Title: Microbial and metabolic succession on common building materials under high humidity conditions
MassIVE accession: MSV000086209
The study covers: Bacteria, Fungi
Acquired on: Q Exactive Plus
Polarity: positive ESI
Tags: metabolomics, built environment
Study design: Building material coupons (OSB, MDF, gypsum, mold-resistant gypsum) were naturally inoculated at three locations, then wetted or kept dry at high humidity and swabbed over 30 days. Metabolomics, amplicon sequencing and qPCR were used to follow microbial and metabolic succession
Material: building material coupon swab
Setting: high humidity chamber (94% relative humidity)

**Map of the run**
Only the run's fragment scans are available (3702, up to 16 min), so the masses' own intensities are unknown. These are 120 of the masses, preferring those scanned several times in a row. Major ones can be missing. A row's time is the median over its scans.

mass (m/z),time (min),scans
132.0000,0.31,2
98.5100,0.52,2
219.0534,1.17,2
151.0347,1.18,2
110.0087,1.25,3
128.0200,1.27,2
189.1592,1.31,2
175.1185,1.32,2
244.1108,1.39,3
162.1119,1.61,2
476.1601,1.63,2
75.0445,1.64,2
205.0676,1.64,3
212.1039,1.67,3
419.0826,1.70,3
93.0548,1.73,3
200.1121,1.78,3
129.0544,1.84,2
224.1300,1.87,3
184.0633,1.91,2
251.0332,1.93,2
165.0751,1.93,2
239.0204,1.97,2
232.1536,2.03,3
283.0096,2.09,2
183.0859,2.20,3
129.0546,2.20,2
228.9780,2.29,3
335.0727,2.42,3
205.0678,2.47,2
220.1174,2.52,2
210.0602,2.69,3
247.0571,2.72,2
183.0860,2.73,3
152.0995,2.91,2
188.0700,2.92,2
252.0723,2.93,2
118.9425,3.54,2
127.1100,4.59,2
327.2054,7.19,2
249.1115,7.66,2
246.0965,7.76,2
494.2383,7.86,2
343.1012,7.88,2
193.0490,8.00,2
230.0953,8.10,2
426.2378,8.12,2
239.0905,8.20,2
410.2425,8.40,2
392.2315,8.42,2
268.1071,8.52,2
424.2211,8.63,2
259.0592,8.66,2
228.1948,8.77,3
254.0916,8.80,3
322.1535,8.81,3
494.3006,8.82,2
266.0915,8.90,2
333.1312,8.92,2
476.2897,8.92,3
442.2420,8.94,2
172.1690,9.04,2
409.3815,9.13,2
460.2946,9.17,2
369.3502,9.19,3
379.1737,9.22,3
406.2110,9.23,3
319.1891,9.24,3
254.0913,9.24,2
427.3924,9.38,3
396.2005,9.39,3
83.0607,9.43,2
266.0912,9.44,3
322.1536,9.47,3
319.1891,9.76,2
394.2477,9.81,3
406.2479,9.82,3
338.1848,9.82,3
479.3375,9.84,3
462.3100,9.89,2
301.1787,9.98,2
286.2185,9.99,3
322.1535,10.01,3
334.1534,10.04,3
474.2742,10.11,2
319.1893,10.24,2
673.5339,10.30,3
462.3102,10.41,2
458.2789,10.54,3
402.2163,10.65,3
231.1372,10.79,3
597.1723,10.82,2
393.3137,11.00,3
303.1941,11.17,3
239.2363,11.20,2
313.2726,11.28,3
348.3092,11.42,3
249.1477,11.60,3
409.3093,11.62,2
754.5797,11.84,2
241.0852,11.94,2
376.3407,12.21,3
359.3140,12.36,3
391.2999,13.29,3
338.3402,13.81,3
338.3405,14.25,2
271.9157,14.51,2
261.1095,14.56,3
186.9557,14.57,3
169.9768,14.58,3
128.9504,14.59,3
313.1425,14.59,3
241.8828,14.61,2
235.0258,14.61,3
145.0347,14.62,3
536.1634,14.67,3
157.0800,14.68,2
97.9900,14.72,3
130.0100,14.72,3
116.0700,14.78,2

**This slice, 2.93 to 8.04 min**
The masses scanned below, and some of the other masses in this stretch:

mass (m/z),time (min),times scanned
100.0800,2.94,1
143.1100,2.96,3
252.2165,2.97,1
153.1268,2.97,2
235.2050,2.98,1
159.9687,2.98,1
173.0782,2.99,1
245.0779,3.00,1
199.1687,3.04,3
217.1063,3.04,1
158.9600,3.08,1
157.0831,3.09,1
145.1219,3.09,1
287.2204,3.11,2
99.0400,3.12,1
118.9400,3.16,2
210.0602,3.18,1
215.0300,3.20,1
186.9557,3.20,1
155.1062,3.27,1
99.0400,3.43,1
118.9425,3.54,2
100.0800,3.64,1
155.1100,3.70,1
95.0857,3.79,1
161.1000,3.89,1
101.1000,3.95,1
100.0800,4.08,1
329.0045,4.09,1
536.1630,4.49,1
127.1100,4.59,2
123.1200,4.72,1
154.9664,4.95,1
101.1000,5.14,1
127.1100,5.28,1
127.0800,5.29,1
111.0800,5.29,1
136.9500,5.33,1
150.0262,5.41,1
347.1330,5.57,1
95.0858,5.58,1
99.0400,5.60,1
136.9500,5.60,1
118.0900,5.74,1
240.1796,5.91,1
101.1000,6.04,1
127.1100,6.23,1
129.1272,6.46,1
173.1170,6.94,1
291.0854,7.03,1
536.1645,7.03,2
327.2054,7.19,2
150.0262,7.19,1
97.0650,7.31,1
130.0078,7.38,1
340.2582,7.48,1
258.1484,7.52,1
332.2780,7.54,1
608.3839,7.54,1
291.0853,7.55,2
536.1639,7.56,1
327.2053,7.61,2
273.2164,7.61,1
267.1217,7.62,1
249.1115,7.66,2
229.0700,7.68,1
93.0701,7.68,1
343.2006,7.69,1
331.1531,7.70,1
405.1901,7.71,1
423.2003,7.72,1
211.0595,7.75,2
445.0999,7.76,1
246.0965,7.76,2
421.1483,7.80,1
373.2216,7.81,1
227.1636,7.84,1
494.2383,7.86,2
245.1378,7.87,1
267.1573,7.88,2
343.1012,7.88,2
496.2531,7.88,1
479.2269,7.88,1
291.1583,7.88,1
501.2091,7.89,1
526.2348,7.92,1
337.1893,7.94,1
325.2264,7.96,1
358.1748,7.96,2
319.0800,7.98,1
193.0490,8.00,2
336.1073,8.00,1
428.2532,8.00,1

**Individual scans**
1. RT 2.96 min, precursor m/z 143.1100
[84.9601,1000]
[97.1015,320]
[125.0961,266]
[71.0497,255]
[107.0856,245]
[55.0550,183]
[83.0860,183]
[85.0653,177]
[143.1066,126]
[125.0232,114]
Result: Not annotated.

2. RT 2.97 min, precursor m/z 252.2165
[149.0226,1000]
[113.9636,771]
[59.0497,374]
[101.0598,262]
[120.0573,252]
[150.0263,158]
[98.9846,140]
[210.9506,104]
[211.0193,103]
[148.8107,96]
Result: Unknown.

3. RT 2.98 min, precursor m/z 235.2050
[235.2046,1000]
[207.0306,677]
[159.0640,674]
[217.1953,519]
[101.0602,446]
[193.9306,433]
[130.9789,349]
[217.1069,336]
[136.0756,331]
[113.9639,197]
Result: Tentative composition C16H27O+. This scan alone may not settle the call. Some main peaks are unassigned, so the spectrum may be mixed.

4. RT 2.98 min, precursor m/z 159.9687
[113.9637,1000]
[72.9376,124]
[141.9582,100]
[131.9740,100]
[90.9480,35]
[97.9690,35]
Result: Reads as inorganic or metal-containing ion. Estimated probability 0.80.

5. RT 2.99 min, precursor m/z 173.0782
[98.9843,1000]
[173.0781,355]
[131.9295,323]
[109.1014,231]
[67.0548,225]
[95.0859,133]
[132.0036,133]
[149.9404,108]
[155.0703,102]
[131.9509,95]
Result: Tentative composition C6H14NaO4+. The call may need more than this one scan. Some main peaks are unassigned, so the spectrum may be mixed.

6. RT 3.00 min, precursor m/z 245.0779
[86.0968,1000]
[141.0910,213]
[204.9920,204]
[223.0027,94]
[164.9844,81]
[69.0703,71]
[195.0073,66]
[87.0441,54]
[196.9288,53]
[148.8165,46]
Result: Fragments with one fitting formula: 87.0441 C4H7O2+, 86.0968 C5H12N+, 69.0703 C5H9+. Commonly read as 86.0968 (leucine or isoleucine immonium), though other structures fit.

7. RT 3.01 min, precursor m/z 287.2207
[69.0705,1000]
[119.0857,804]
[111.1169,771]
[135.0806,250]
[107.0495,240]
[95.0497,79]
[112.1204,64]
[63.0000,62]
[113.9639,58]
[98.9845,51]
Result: Likely 2,2,4-Trimethyl-1,3-pentadienol diisobutyrate, CC(C)C(=O)OCC(C)(C)C(OC(=O)C(C)C)C(C)C (C16H30O4, [M+H]+). Estimated probability 0.79.
Annotated peaks:
- 135.0806 = C9H11O+
- 119.0857 = C9H11+
- 111.1169 = C8H15+
- 107.0495 = C7H7O+
- 95.0497 = C6H7O+
- 69.0705 = C5H9+
Possible structures for C16H30O4 [M+H]+ (probability):
- 2,2,4-Trimethyl-1,3-pentadienol diisobutyrate, CC(C)C(=O)OCC(C)(C)C(OC(=O)C(C)C)C(C)C 0.79
- not listed 0.21

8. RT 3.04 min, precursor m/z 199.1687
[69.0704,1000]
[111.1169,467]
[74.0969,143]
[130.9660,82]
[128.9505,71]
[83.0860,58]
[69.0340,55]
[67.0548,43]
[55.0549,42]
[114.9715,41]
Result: C12H23O2+; most likely C12H22O2 as [M+H]+. No structure assigned. Estimated probability 0.89.
Annotated peaks:
- 111.1169 = C8H15+
- 83.0860 = C6H11+
- 69.0704 = C5H9+
- 69.0340 = C4H5O+
- 67.0548 = C5H7+
- 55.0549 = C4H7+

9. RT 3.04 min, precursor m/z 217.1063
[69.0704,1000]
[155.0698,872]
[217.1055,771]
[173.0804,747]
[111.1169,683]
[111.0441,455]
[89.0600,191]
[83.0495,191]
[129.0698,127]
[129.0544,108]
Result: C10H17O5+; most likely C10H16O5 as [M+H]+. No structure assigned. Estimated probability 0.88.
Annotated peaks:
- 217.1055 = C10H17O5+ precursor
- 173.0804 = C8H13O4+
- 155.0698 = C8H11O3+
- 129.0544 = C6H9O3+
- 111.1169 = C8H15+
- 111.0441 = C6H7O2+
- 89.0600 = C4H9O2+
- 83.0495 = C5H7O+
- 69.0704 = C5H9+

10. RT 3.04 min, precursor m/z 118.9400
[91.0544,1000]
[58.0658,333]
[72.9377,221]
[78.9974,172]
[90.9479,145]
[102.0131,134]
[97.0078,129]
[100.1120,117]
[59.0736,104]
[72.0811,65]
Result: Not annotated.

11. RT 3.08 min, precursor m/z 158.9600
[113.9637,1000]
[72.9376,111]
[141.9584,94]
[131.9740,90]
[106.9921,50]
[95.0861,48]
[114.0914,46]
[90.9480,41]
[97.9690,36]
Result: Reads as inorganic or metal-containing ion. Estimated probability 0.80.

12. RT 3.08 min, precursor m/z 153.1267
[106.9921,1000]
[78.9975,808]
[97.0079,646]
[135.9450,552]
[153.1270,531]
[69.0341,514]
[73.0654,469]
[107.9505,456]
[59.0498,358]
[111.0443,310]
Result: C10H17O+; most likely C10H16O as [M+H]+. No structure assigned. Some main peaks are unassigned, so the spectrum may be mixed.

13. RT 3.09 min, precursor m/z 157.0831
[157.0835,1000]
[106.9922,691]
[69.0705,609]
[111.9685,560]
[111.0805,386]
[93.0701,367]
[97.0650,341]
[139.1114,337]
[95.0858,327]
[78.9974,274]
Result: Tentative composition C6H14NaO3+. This scan alone may not settle the call. Some main peaks are unassigned, so the spectrum may be mixed.

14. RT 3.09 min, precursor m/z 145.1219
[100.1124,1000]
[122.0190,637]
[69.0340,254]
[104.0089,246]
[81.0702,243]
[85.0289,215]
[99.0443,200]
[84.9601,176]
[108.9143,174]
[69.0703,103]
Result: C8H17O2+; most likely C8H16O2 as [M+H]+. No structure assigned. Some main peaks are unassigned, so the spectrum may be mixed.

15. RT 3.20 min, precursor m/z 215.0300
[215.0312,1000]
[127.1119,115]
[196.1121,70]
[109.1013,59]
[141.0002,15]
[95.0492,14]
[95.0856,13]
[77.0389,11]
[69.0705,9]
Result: Fragments with one fitting formula: 95.0492 C6H7O+, 77.0389 C6H5+.

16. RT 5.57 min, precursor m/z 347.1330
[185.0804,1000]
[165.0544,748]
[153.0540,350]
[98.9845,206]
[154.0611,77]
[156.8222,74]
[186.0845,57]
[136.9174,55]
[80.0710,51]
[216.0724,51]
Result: C15H23O9+; most likely C15H22O9 as [M+H]+. No structure assigned. Estimated probability 0.80.
Annotated peaks:
- 185.0804 = C9H13O4+
- 165.0544 = C9H9O3+
- 153.0540 = C8H9O3+

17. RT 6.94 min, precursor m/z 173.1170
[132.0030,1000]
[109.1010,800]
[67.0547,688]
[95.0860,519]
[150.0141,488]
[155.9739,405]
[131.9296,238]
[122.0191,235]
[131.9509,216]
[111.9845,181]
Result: C9H17O3+; most likely C9H16O3 as [M+H]+. No structure assigned.

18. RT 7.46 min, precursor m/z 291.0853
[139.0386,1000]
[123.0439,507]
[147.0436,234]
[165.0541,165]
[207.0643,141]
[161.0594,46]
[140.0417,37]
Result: C15H14O6, seen as [M+H]+. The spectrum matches epicatechin, Oc1cc(O)c2c(c1)OC(c1ccc(O)c(O)c1)C(O)C2 (MSI level 2). Could also be 3`,4,4`,5,7-Pentahydroxyflavan (Oc1cc(O)c2c(c1)OC(c1ccc(O)c(O)c1)CC2O).
Annotated peaks:
- 207.0643 = C11H11O4+
- 165.0541 = C9H9O3+
- 161.0594 = C10H9O2+
- 147.0436 = C9H7O2+
- 139.0386 = C7H7O3+
- 123.0439 = C7H7O2+

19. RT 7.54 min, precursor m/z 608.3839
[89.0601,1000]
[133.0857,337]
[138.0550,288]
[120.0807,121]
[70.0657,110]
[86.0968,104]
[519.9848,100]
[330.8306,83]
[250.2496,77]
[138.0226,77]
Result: Tentative composition C26H58NO14+. Estimated probability 0.81.
Annotated peaks:
- 133.0857 = C6H13O3+
- 89.0601 = C4H9O2+

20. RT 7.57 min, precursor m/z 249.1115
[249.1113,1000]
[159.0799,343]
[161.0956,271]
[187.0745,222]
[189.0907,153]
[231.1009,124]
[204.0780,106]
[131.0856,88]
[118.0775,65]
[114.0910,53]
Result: The ion is C14H17O4+. Estimated probability 1.00.
Annotated peaks:
- 249.1113 = C14H17O4+ precursor
- 231.1009 = C14H15O3+
- 204.0780 = C12H12O3+•
- 189.0907 = C12H13O2+
- 187.0745 = C12H11O2+
- 161.0956 = C11H13O+
- 159.0799 = C11H11O+
- 131.0856 = C10H11+
- 118.0775 = C9H10+•

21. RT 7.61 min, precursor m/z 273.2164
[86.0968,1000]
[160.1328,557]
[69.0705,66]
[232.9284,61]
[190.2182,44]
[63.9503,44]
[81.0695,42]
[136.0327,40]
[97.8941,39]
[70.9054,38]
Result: C14H29N2O3+; most likely C14H28N2O3 as [M+H]+. No structure assigned. Estimated probability 0.98.
Annotated peaks:
- 160.1328 = C8H18NO2+
- 86.0968 = C5H12N+
- 81.0695 = C6H9+
- 69.0705 = C5H9+

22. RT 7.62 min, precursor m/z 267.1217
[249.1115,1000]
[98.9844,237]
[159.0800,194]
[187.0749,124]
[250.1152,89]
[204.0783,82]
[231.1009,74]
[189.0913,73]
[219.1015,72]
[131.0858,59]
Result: C14H19O5+; most likely C14H18O5 as [M+H]+. No structure assigned. Estimated probability 0.94.
Annotated peaks:
- 249.1115 = C14H17O4+
- 231.1009 = C14H15O3+
- 219.1015 = C13H15O3+
- 189.0913 = C12H13O2+
- 187.0749 = C12H11O2+
- 159.0800 = C11H11O+
- 131.0858 = C10H11+

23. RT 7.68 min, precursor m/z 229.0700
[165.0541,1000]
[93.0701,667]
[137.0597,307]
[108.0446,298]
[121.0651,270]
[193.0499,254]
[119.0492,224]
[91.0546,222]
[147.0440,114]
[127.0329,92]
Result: C10H13O6+; most likely C10H12O6 as [M+H]+. No structure assigned. Estimated probability 0.97.
Annotated peaks:
- 193.0499 = C10H9O4+
- 165.0541 = C9H9O3+
- 147.0440 = C9H7O2+
- 137.0597 = C8H9O2+
- 121.0651 = C8H9O+
- 119.0492 = C8H7O+
- 93.0701 = C7H9+
- 91.0546 = C7H7+
Possible structures for C10H12O6 [M+H]+ (probability):
- 6-methylcyclohexene-1,2,3-tricarboxylic acid, CC1CCC(C(=O)O)C(C(=O)O)=C1C(=O)O 0.17
- cyclohept-4-ene-1,2,3-tricarboxylic acid, O=C(O)C1C=CCCC(C(=O)O)C1C(=O)O 0.05
- not listed 0.78

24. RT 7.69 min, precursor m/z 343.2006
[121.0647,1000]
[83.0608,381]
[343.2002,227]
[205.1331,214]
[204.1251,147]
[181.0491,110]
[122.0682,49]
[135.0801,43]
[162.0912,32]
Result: C20H27N2O3+; most likely C20H26N2O3 as [M+H]+. No structure assigned. Estimated probability 0.87.
Annotated peaks:
- 343.2002 = C20H27N2O3+ precursor
- 205.1331 = C12H17N2O+
- 204.1251 = C12H16N2O+•
- 135.0801 = C9H11O+
- 121.0647 = C8H9O+
- 83.0608 = C4H7N2+

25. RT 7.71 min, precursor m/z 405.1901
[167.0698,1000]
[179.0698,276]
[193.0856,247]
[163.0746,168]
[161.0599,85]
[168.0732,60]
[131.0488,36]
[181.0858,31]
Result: The ion is C22H29O7+. Estimated probability 1.00.
Annotated peaks:
- 193.0856 = C11H13O3+
- 179.0698 = C10H11O3+
- 167.0698 = C9H11O3+
- 163.0746 = C10H11O2+
- 161.0599 = C10H9O2+

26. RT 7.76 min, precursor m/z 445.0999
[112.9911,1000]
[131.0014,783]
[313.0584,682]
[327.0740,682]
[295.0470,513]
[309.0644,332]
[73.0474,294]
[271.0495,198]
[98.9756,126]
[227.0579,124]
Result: Mass differences fit C5H8O4 to 313.0584. Ranked ion formulas (unconfirmed): C16H21N4O9S+ 0.15.

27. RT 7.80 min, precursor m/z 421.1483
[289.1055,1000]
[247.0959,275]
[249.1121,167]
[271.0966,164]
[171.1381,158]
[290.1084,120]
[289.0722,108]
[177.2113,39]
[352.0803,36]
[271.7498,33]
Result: C21H25O9+; most likely C21H24O9 as [M+H]+. No structure assigned. Estimated probability 0.91.
Annotated peaks:
- 289.1055 = C16H17O5+
- 271.0966 = C16H15O4+
- 249.1121 = C14H17O4+
- 247.0959 = C14H15O4+
- 171.1381 = C10H19O2+

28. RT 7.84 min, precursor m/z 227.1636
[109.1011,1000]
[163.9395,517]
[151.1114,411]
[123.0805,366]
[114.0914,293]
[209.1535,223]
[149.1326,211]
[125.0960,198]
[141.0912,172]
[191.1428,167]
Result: C13H23O3+; most likely C13H22O3 as [M+H]+. No structure assigned. Estimated probability 0.97.
Annotated peaks:
- 209.1535 = C13H21O2+
- 191.1428 = C13H19O+
- 151.1114 = C10H15O+
- 149.1326 = C11H17+
- 141.0912 = C8H13O2+
- 125.0960 = C8H13O+
- 123.0805 = C8H11O+
- 109.1011 = C8H13+

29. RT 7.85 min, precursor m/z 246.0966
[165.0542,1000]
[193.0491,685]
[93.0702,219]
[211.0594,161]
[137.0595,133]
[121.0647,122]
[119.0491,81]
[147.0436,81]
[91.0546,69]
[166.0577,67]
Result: Appears at about the same time as scan 23, and the two masses fit one molecule, C10H12O6, as [M+H]+ there and [M+NH4]+ here. The ion is then C10H16NO6+.
Annotated peaks:
- 211.0594 = C10H11O5+
- 193.0491 = C10H9O4+
- 165.0542 = C9H9O3+
- 147.0436 = C9H7O2+
- 137.0595 = C8H9O2+
- 121.0647 = C8H9O+
- 119.0491 = C8H7O+
- 93.0702 = C7H9+
- 91.0546 = C7H7+

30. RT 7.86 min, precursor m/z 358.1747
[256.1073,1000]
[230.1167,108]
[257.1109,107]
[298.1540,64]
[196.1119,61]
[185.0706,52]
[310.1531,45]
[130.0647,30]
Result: C19H24N3O4+; most likely C19H23N3O4 as [M+H]+. No structure assigned. Estimated probability 0.90.
Annotated peaks:
- 310.1531 = C18H20N3O2+
- 298.1540 = C17H20N3O2+
- 256.1073 = C14H14N3O2+
- 230.1167 = C14H16NO2+
- 196.1119 = C14H14N+
- 185.0706 = C11H9N2O+

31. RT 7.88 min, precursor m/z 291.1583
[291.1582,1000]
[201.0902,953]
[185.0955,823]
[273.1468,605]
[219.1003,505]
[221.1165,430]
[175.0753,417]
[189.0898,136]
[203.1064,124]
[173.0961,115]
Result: The ion is C17H23O4+. Estimated probability 0.92.
Annotated peaks:
- 291.1582 = C17H23O4+ precursor
- 273.1468 = C17H21O3+
- 221.1165 = C13H17O3+
- 219.1003 = C13H15O3+
- 203.1064 = C13H15O2+
- 201.0902 = C13H13O2+
- 189.0898 = C12H13O2+
- 185.0955 = C13H13O+
- 175.0753 = C11H11O2+
- 173.0961 = C12H13O+
Possible structures for C17H24O5 [M+H-H2O]+ (probability):
- Vaccinol P, CC(=CCc1ccc(O)c2c1C(CC(O)C(C)O)OC2)CO 0.15
- Cytosporin A, CCCCCC1=C(C=O)C2OC(C)(C)C(O)CC23OC3C1=O 0.03
- not listed 0.82

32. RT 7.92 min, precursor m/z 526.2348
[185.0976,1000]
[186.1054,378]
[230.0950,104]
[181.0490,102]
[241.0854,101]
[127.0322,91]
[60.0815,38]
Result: Ranked ion formulas (unconfirmed): C28H36N3O5S+ 0.11.

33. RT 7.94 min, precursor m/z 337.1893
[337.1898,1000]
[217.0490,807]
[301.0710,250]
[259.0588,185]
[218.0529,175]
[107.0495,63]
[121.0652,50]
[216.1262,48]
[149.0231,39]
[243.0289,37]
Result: Fragments with one fitting formula: 121.0652 C8H9O+, 107.0495 C7H7O+.

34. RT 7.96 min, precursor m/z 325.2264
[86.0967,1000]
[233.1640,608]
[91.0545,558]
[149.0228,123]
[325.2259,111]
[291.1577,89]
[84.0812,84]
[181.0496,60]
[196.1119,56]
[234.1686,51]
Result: The ion is C21H29N2O+. Estimated probability 1.00.
Annotated peaks:
- 325.2259 = C21H29N2O+ precursor
- 233.1640 = C14H21N2O+
- 196.1119 = C14H14N+
- 91.0545 = C7H7+
- 86.0967 = C5H12N+
- 84.0812 = C5H10N+

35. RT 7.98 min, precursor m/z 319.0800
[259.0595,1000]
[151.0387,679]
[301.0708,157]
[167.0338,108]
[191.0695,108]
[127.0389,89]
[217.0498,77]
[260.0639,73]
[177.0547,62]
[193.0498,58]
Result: [M+H]+ of Octoketide 4b (C16H14O7); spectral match. o1c(O)cc(=O)cc1CC1(O)CC(=O)c2c(C)cc(O)cc2O1.
Annotated peaks:
- 301.0708 = C16H13O6+
- 259.0595 = C14H11O5+
- 217.0498 = C12H9O4+
- 193.0498 = C10H9O4+ from *C1(O)CC(=O)c2c(C)cc(O)cc2O1
- 191.0695 = C11H11O3+
- 151.0387 = C8H7O3+
- 127.0389 = C6H7O3+ from *Cc1cc(=O)cc(O)o1

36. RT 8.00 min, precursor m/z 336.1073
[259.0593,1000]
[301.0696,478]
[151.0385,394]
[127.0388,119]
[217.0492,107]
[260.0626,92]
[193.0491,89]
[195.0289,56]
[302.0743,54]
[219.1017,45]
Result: Elutes with scan 35, and the two masses fit one molecule, C16H14O7, as [M+H]+ there and [M+NH4]+ here. That would make the ion C16H18NO7+.
Annotated peaks:
- 301.0696 = C16H13O6+
- 259.0593 = C14H11O5+
- 219.1017 = C13H15O3+
- 217.0492 = C12H9O4+
- 195.0289 = C9H7O5+
- 193.0491 = C10H9O4+
- 151.0385 = C8H7O3+
- 127.0388 = C6H7O3+

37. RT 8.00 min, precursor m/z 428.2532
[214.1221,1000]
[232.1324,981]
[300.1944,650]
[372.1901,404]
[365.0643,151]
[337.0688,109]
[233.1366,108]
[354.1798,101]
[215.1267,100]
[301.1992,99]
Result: C24H34N3O4+; most likely C24H33N3O4 as [M+H]+. No structure assigned. Estimated probability 0.97.
Annotated peaks:
- 372.1901 = C20H26N3O4+
- 354.1798 = C20H24N3O3+
- 300.1944 = C19H26NO2+
- 232.1324 = C14H18NO2+
- 214.1221 = C14H16NO+
Possible structures for C24H33N3O4 [M+H]+ (probability):
- C=CC(C)(C)c1[nH]c2c(CC(O)C(C)(C)O)cccc2c1CC1NC(=O)C(C)NC1=O 0.08
- Rubrumazine C, C=CC(C)(C)c1[nH]c2ccc(CC(O)C(C)(C)O)cc2c1CC1NC(=O)C(C)NC1=O 0.05
- not listed 0.87

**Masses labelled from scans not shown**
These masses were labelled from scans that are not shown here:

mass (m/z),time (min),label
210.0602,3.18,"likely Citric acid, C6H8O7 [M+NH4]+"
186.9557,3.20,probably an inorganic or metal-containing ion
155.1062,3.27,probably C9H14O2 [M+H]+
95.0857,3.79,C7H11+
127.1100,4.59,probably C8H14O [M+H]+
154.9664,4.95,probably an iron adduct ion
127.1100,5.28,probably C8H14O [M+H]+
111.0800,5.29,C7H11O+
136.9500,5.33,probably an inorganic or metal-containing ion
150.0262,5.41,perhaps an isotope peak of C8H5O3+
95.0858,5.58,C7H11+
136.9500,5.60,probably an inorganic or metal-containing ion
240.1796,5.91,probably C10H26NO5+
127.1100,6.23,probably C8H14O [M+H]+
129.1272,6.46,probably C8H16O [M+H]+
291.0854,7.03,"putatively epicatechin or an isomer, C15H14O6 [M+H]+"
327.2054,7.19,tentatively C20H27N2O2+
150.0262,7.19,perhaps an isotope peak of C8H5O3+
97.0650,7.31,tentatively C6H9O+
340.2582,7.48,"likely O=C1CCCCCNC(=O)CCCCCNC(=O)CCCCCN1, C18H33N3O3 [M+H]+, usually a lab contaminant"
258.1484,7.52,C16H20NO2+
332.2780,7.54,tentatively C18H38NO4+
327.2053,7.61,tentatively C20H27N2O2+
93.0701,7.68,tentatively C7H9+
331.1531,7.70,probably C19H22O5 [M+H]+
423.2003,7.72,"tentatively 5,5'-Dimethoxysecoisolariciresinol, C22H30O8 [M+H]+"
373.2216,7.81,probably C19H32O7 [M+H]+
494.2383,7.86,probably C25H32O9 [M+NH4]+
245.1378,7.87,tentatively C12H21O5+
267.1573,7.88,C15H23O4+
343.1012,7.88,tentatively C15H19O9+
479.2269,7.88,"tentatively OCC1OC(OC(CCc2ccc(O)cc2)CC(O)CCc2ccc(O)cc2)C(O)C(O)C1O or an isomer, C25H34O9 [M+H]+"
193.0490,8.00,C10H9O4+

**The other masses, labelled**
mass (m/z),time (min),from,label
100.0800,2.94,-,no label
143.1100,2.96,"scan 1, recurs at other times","no label (perhaps background, or a peak's tail)"
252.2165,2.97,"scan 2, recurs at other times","no label (perhaps background, or a peak's tail)"
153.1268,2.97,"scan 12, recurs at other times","probably C10H16O [M+H]+ (the spectrum may be mixed) (perhaps background, or a peak's tail)"
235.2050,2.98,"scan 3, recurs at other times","tentatively C16H27O+ (the spectrum may be mixed) (perhaps background, or a peak's tail)"
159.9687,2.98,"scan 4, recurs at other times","probably an inorganic or metal-containing ion (perhaps background, or a peak's tail)"
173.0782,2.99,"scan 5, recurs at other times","tentatively C6H14NaO4+ (the spectrum may be mixed) (perhaps background, or a peak's tail)"
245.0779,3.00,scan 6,no label
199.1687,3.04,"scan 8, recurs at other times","probably C12H22O2 [M+H]+ (perhaps background, or a peak's tail)"
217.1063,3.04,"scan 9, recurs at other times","probably C10H16O5 [M+H]+ (perhaps background, or a peak's tail)"
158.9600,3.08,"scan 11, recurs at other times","probably an inorganic or metal-containing ion (perhaps background, or a peak's tail)"
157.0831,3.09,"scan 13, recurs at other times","tentatively C6H14NaO3+ (the spectrum may be mixed) (perhaps background, or a peak's tail)"
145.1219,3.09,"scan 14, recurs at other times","probably C8H16O2 [M+H]+ (the spectrum may be mixed) (perhaps background, or a peak's tail)"
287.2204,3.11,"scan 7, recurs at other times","likely 2,2,4-Trimethyl-1,3-pentadienol diisobutyrate, C16H30O4 [M+H]+, usually a lab contaminant (perhaps background, or a peak's tail)"
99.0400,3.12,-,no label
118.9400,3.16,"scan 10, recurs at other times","no label (perhaps background, or a peak's tail)"
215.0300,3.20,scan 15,no label
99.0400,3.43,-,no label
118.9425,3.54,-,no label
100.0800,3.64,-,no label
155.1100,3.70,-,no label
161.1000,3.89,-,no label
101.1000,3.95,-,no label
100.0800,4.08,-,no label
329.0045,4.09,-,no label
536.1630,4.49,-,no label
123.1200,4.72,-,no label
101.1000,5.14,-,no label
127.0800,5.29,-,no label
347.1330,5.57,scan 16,probably C15H22O9 [M+H]+
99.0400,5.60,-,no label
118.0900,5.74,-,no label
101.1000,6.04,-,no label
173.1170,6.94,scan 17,probably C9H16O3 [M+H]+
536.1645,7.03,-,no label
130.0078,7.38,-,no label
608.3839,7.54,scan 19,tentatively C26H58NO14+
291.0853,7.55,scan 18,"putatively epicatechin or an isomer, C15H14O6 [M+H]+"
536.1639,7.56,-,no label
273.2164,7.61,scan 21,probably C14H28N2O3 [M+H]+
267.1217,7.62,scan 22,probably C14H18O5 [M+H]+
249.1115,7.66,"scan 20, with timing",probably [M+H-H2O]+ of the molecule that gives 267.1217 (C14H18O5)
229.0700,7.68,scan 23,probably C10H12O6 [M+H]+
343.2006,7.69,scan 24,probably C20H26N2O3 [M+H]+
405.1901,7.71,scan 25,C22H29O7+
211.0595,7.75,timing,probably [M+H-H2O]+ of the molecule that gives 229.0700 (C10H12O6)
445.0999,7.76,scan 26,no label
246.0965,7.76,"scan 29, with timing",probably [M+NH4]+ of the molecule that gives 229.0700 (C10H12O6)
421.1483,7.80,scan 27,probably C21H24O9 [M+H]+
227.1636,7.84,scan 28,probably C13H22O3 [M+H]+
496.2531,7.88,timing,probably [M+NH4]+ of the molecule that gives 479.2269 (C25H34O9)
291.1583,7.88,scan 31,C17H23O4+
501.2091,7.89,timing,probably [M+Na]+ of the molecule that gives 479.2269 (C25H34O9)
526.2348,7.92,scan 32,no label
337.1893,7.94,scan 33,no label
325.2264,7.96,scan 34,C21H29N2O+
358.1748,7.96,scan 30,probably C19H23N3O4 [M+H]+
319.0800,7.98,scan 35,"putatively Octoketide 4b, C16H14O7 [M+H]+"
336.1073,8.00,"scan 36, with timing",probably [M+NH4]+ of the molecule that gives 319.0800 (putatively Octoketide 4b)
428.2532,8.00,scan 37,probably C24H33N3O4 [M+H]+

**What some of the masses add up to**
- At 7.62 min, 2 masses probably come from one molecule, C14H18O5: 267.1217 [M+H]+ and 249.1115 [M+H-H2O]+.
- At 7.68 min, 3 masses probably come from one molecule, C10H12O6: 229.0700 [M+H]+, 246.0965 [M+NH4]+ and 211.0595 [M+H-H2O]+.
- At 7.88 min, 3 masses probably come from one molecule, tentatively OCC1OC(OC(CCc2ccc(O)cc2)CC(O)CCc2ccc(O)cc2)C(O)C(O)C1O or an isomer (C25H34O9): 479.2269 [M+H]+, 501.2091 [M+Na]+ and 496.2531 [M+NH4]+.
- At 7.98 min, 2 masses probably come from one molecule, putatively Octoketide 4b (C16H14O7): 319.0800 [M+H]+ and 336.1073 [M+NH4]+.